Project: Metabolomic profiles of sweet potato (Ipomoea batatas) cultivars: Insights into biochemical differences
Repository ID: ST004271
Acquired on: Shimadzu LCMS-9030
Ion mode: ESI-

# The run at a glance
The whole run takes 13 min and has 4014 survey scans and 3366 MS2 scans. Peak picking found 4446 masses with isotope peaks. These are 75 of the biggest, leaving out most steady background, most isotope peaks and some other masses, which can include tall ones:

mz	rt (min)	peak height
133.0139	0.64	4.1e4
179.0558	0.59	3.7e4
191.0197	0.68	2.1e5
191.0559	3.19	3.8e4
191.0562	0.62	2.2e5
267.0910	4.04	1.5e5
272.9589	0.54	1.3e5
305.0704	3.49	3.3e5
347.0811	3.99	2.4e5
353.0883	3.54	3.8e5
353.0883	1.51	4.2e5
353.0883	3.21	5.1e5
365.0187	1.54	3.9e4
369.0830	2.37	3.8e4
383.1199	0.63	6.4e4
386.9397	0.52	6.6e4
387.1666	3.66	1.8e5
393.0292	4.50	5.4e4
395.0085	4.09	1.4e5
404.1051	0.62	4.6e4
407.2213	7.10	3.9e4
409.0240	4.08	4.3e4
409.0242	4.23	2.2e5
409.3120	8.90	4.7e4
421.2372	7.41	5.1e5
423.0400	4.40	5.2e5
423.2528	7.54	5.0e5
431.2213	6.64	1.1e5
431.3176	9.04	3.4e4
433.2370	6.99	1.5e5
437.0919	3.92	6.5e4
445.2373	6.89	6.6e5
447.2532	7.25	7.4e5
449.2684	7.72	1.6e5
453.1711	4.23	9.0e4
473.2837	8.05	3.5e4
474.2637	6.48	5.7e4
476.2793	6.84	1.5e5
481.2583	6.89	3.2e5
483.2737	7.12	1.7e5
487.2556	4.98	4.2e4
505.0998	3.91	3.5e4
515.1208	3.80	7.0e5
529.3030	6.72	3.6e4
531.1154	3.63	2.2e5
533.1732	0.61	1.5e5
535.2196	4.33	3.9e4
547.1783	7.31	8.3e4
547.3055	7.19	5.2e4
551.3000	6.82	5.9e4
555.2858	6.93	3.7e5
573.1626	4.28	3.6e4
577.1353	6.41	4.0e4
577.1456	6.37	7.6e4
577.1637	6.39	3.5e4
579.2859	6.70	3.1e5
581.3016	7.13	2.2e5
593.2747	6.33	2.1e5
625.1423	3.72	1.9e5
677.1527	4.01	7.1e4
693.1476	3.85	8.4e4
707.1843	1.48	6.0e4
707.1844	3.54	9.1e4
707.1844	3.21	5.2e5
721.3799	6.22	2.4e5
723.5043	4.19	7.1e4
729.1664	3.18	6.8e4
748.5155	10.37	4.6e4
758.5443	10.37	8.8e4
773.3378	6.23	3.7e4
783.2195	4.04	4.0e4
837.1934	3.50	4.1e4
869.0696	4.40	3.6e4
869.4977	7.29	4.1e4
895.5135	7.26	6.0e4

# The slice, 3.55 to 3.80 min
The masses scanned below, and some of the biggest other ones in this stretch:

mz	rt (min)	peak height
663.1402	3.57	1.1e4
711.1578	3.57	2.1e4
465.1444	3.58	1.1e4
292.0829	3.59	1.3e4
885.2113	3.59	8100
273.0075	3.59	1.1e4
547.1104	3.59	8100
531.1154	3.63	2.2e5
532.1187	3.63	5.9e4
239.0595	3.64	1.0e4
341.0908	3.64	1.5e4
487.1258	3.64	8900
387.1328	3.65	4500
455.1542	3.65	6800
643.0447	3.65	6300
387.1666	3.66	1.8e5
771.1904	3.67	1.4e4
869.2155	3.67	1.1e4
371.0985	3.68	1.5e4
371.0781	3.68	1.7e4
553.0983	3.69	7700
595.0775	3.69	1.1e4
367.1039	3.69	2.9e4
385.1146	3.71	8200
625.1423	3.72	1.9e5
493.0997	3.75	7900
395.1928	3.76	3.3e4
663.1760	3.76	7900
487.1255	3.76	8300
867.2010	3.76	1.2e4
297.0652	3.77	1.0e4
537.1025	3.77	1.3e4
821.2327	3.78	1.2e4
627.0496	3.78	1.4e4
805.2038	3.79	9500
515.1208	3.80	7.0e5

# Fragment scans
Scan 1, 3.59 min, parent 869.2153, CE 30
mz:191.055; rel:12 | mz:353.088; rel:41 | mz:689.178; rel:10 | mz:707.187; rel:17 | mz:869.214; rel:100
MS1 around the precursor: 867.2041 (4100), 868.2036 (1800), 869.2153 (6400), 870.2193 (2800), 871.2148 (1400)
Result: Best ion formula, uncertain: C41H41O21-. A better scan would help confirm this. Confidence 0.72.
Peak formulas, by exact mass: 869.214 C41H41O21- precursor; 353.088 C16H17O9-

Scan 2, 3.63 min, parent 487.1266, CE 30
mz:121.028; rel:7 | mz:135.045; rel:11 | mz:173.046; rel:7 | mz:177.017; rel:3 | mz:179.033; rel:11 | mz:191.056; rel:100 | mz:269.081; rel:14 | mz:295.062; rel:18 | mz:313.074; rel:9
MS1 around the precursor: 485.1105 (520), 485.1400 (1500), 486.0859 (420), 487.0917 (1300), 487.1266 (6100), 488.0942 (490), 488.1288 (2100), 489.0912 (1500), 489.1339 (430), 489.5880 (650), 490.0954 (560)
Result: Ion formula C24H23O11-; adduct and structure open. Possibly formed in the source. Confidence 0.93.
Peak formulas, by exact mass: 295.062 C17H11O5-; 269.081 C16H13O4-; 191.056 C7H11O6-; 173.046 C7H9O5-; 135.045 C8H7O2-

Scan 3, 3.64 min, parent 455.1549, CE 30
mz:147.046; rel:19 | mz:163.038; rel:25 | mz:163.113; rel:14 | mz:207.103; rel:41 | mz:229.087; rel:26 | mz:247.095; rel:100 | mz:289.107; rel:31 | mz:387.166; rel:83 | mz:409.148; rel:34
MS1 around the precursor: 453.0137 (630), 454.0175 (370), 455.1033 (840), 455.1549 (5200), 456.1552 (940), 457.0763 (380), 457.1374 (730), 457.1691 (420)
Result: Ion formula C19H28NaO11-; adduct and structure open. Confidence 0.98. Class: Fatty Acyls. This ion alone may not settle the call.
Peak formulas, by exact mass: 409.148 C18H26NaO9-; 387.166 C18H27O9-; 247.095 C12H16NaO4-; 229.087 C14H13O3-; 207.103 C12H15O3-; 163.113 C11H15O-; 147.046 C9H7O2-

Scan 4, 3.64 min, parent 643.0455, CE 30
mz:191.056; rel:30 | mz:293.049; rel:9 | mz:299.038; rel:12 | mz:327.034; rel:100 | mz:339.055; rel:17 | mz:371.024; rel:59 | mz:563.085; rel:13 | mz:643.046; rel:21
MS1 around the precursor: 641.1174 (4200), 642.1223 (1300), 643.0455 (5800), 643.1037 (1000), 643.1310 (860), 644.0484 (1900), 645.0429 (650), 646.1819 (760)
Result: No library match. Candidate ion formulas, none certain: C25H23O16S2-, score 0.13. Neutral losses: SO3 to 563.085.

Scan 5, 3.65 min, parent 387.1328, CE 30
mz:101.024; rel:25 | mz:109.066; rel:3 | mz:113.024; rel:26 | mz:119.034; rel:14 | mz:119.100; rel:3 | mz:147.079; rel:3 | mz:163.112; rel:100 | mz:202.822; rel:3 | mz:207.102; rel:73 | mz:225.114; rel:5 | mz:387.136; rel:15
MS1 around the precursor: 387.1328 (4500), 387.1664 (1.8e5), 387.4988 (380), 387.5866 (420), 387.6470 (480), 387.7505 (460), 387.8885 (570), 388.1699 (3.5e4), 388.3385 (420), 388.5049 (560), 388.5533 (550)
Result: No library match. Formula: undetermined. Fragments with one fitting formula: 113.024 C5H5O3-, 101.024 C4H5O3-. Often a marker: 113.024 (hexuronic acid or hexose fragment); isomers are possible. The spectrum may be mixed.

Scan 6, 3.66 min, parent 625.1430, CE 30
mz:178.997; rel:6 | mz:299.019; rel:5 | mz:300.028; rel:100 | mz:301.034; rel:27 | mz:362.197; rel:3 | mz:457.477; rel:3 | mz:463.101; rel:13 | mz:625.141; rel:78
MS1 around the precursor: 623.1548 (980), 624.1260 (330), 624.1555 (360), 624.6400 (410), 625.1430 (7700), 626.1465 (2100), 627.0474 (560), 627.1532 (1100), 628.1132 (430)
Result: [M-H]- of C27H30O17; probably Quercetin 3-O-sophoroside, O=c1c(OC2OC(CO)C(O)C(O)C2OC2OC(CO)C(O)C(O)C2O)c(-c2ccc(O)c(O)c2)oc2cc(O)cc(O)c12 or a near isomer. Confidence 0.83. Class: Flavonoids.
Ranked candidates for C27H30O17 [M-H]-: 11% Quercetin 3-O-sophoroside, O=c1c(OC2OC(CO)C(O)C(O)C2OC2OC(CO)C(O)C(O)C2O)c(-c2ccc(O)c(O)c2)oc2cc(O)cc(O)c12; 89% something else
Peak formulas, by exact mass: 625.141 C27H29O17- precursor; 463.101 C25H19O9-; 301.034 C15H9O7-; 300.028 C15H8O7-•

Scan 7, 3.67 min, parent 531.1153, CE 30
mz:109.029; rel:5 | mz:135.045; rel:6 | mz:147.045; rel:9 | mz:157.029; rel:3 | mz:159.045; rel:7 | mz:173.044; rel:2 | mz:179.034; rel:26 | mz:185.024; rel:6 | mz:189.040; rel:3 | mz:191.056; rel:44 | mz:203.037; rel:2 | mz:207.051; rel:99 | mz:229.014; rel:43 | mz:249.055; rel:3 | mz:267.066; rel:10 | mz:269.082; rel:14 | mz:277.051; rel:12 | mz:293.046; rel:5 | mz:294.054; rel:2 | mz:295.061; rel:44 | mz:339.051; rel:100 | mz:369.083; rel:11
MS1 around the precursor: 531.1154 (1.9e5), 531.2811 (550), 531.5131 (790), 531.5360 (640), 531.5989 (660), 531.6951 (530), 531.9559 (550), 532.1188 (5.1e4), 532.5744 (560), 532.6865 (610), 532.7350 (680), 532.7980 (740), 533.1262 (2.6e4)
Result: Likely formula C25H24O13 ([M-H]-, ion C25H23O13-). Confidence 1.00.
Ranked candidates for C25H24O13 [M-H]-: 33% O=C(O)CC1OCC(O)C(O)C1OC(=O)C1=Cc2cc(O)c(O)cc2C(c2ccc(O)c(O)c2)C1C(=O)O; 67% something else
Peak formulas, by exact mass: 369.083 C16H17O10-; 339.051 C18H11O7-; 295.061 C17H11O5-; 293.046 C17H9O5-; 277.051 C17H9O4-; 269.082 C16H13O4-; 267.066 C16H11O4-; 207.051 C7H11O7-; 191.056 C7H11O6-; 179.034 C9H7O4-; 159.045 C10H7O2-; 147.045 C9H7O2-; 135.045 C8H7O2-; 109.029 C6H5O2-

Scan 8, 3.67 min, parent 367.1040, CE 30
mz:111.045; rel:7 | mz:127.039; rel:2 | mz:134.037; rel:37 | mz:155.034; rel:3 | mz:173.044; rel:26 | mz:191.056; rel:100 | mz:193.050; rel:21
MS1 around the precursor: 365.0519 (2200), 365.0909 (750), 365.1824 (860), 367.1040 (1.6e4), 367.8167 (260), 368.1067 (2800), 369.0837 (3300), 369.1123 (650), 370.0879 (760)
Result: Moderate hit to 3-O-Feruloylquinic acid, COc1cc(C=CC(=O)OC2CC(O)(C(=O)O)CC(O)C2O)ccc1O; C17H20O9 as [M-H]-. The formula is firmer than the structure. The spectrum does not separate it from 4-Feruloylquinic acid (COc1cc(C=CC(=O)OC2C(O)CC(O)(C(=O)O)CC2O)ccc1O). (Organooxygen compounds).
Peak formulas, by exact mass: 193.050 C10H9O4-; 191.056 C7H11O6-; 173.044 C7H9O5-; 155.034 C7H7O4-; 134.037 C8H6O2-•; 127.039 C6H7O3-; 111.045 C6H7O2-

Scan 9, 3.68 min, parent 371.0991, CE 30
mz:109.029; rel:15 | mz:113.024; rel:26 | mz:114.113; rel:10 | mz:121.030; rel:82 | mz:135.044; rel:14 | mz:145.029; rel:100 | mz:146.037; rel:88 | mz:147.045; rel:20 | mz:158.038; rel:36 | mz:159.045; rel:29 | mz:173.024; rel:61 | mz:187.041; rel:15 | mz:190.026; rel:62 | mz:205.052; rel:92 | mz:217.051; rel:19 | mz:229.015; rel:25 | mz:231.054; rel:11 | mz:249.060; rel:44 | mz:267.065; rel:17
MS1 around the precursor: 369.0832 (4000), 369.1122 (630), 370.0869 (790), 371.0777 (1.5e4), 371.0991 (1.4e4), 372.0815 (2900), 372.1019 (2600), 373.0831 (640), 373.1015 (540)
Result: Best ion formula, uncertain: C16H19O10-. Confidence 0.80. The spectrum may be mixed.
Peak formulas, by exact mass: 249.060 C9H13O8-; 217.051 C12H9O4-; 190.026 C10H6O4-•; 159.045 C10H7O2-; 158.038 C10H6O2-•; 147.045 C9H7O2-; 146.037 C9H6O2-•; 145.029 C9H5O2-; 121.030 C7H5O2-; 113.024 C5H5O3-; 109.029 C6H5O2-

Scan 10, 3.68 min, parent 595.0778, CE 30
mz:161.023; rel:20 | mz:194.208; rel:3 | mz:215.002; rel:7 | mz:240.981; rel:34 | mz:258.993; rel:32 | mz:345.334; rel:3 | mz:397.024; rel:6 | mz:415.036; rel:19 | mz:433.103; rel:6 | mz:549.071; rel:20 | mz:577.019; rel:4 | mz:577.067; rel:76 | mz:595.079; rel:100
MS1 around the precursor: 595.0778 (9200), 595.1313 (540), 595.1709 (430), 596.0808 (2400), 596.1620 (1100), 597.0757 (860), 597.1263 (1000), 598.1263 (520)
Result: Level 4: C21H14F3N8O10-.
Peak formulas, by exact mass: 595.079 C21H14F3N8O10- precursor; 577.067 C21H12F3N8O9-; 549.071 C20H12F3N8O8-

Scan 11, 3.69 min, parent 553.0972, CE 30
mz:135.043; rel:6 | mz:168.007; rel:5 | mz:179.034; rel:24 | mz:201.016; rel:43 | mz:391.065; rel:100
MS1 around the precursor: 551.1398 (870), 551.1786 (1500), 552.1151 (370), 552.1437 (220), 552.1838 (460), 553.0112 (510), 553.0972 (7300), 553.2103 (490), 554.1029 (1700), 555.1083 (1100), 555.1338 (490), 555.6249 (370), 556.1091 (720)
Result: Likely formula C25H24O13 ([M+Na-2H]-, ion C25H22NaO13-). This ion alone may not settle the call. Confidence 0.93.
Peak formulas, by exact mass: 201.016 C9H6NaO4-; 179.034 C9H7O4-; 135.043 C6H8NaO2-

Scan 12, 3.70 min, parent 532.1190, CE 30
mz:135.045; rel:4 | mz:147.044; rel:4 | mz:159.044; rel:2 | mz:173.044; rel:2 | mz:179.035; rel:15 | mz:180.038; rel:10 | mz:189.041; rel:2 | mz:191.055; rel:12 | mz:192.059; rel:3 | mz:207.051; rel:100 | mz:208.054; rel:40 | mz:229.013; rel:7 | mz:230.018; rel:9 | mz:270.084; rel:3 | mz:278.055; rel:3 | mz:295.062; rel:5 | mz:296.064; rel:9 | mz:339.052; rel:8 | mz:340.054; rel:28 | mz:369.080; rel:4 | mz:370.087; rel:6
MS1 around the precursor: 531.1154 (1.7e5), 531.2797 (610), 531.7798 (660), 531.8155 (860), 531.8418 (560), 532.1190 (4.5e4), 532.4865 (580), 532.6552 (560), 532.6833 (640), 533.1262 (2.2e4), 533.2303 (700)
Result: Likely formula C25H24O13 ([M-H]-, ion C25H23O13-). The selected precursor is its M+1 isotope peak. Confidence 0.93.

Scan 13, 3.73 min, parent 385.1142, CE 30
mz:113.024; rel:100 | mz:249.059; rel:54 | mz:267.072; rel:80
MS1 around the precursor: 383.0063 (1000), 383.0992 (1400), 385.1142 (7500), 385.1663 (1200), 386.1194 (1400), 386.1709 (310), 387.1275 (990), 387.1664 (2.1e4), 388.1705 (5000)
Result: Likely formula C17H22O10 ([M-H]-, ion C17H21O10-). Confidence 0.98. Class: Organooxygen compounds.
Peak formulas, by exact mass: 267.072 C9H15O9-; 113.024 C5H5O3-

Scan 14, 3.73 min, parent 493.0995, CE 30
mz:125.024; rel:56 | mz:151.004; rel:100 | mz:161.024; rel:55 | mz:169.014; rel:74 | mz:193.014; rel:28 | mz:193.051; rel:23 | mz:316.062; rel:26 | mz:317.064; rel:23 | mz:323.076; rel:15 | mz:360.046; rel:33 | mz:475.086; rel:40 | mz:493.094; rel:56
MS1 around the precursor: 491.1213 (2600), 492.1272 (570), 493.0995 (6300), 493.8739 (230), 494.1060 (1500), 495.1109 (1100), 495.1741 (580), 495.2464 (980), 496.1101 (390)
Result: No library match. Candidate ion formulas, none certain: C26H21O8S-, score 0.10. Neutral losses: C6H8O6 to 317.064.

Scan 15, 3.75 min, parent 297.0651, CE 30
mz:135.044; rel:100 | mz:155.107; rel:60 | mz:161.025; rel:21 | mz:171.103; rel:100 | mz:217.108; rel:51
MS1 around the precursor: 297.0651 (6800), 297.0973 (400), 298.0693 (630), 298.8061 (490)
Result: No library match. Formula: undetermined. Neutral losses: SO3 to 217.108. Fragments with one fitting formula: 171.103 C9H15O3-.

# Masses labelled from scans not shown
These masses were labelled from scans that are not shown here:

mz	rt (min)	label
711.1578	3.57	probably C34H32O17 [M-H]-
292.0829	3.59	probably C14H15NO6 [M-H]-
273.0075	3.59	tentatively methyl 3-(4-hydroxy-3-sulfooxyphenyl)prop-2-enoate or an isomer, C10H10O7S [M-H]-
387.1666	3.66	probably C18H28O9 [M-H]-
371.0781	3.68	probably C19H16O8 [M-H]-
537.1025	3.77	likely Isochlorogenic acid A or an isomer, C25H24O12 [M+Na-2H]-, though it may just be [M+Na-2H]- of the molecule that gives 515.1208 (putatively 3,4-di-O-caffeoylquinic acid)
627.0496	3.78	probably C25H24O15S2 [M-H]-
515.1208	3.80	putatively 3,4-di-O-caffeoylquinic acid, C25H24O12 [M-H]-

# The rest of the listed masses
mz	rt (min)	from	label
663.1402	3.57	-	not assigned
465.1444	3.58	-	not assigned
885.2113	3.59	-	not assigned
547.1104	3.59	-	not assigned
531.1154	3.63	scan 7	probably C25H24O13 [M-H]-
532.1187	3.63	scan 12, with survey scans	probably an isotope peak of 531.1154
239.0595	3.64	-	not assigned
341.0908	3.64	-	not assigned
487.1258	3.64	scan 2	probably C24H23O11-
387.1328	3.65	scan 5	not assigned
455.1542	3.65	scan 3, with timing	probably [M-H+HCOONa]- of the molecule that gives 387.1666 (C18H28O9)
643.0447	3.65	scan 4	not assigned
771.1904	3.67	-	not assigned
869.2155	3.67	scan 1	tentatively C41H41O21-
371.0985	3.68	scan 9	tentatively C16H19O10- (the spectrum may be mixed)
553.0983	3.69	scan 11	probably C25H24O13 [M+Na-2H]-
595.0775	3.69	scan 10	C21H14F3N8O10-
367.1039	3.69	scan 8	tentatively 3-O-Feruloylquinic acid or an isomer, C17H20O9 [M-H]-
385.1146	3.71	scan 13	probably C17H22O10 [M-H]-
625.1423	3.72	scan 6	likely Quercetin 3-O-sophoroside or an isomer, C27H30O17 [M-H]-
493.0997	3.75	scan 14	not assigned
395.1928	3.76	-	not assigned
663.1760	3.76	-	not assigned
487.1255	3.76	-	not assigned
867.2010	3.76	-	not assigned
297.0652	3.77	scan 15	not assigned
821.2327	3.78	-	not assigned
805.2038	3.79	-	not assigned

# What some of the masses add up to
- At 3.66 min, 2 masses probably come from one molecule, C18H28O9: 387.1666 [M-H]- and 455.1542 [M-H+HCOONa]-.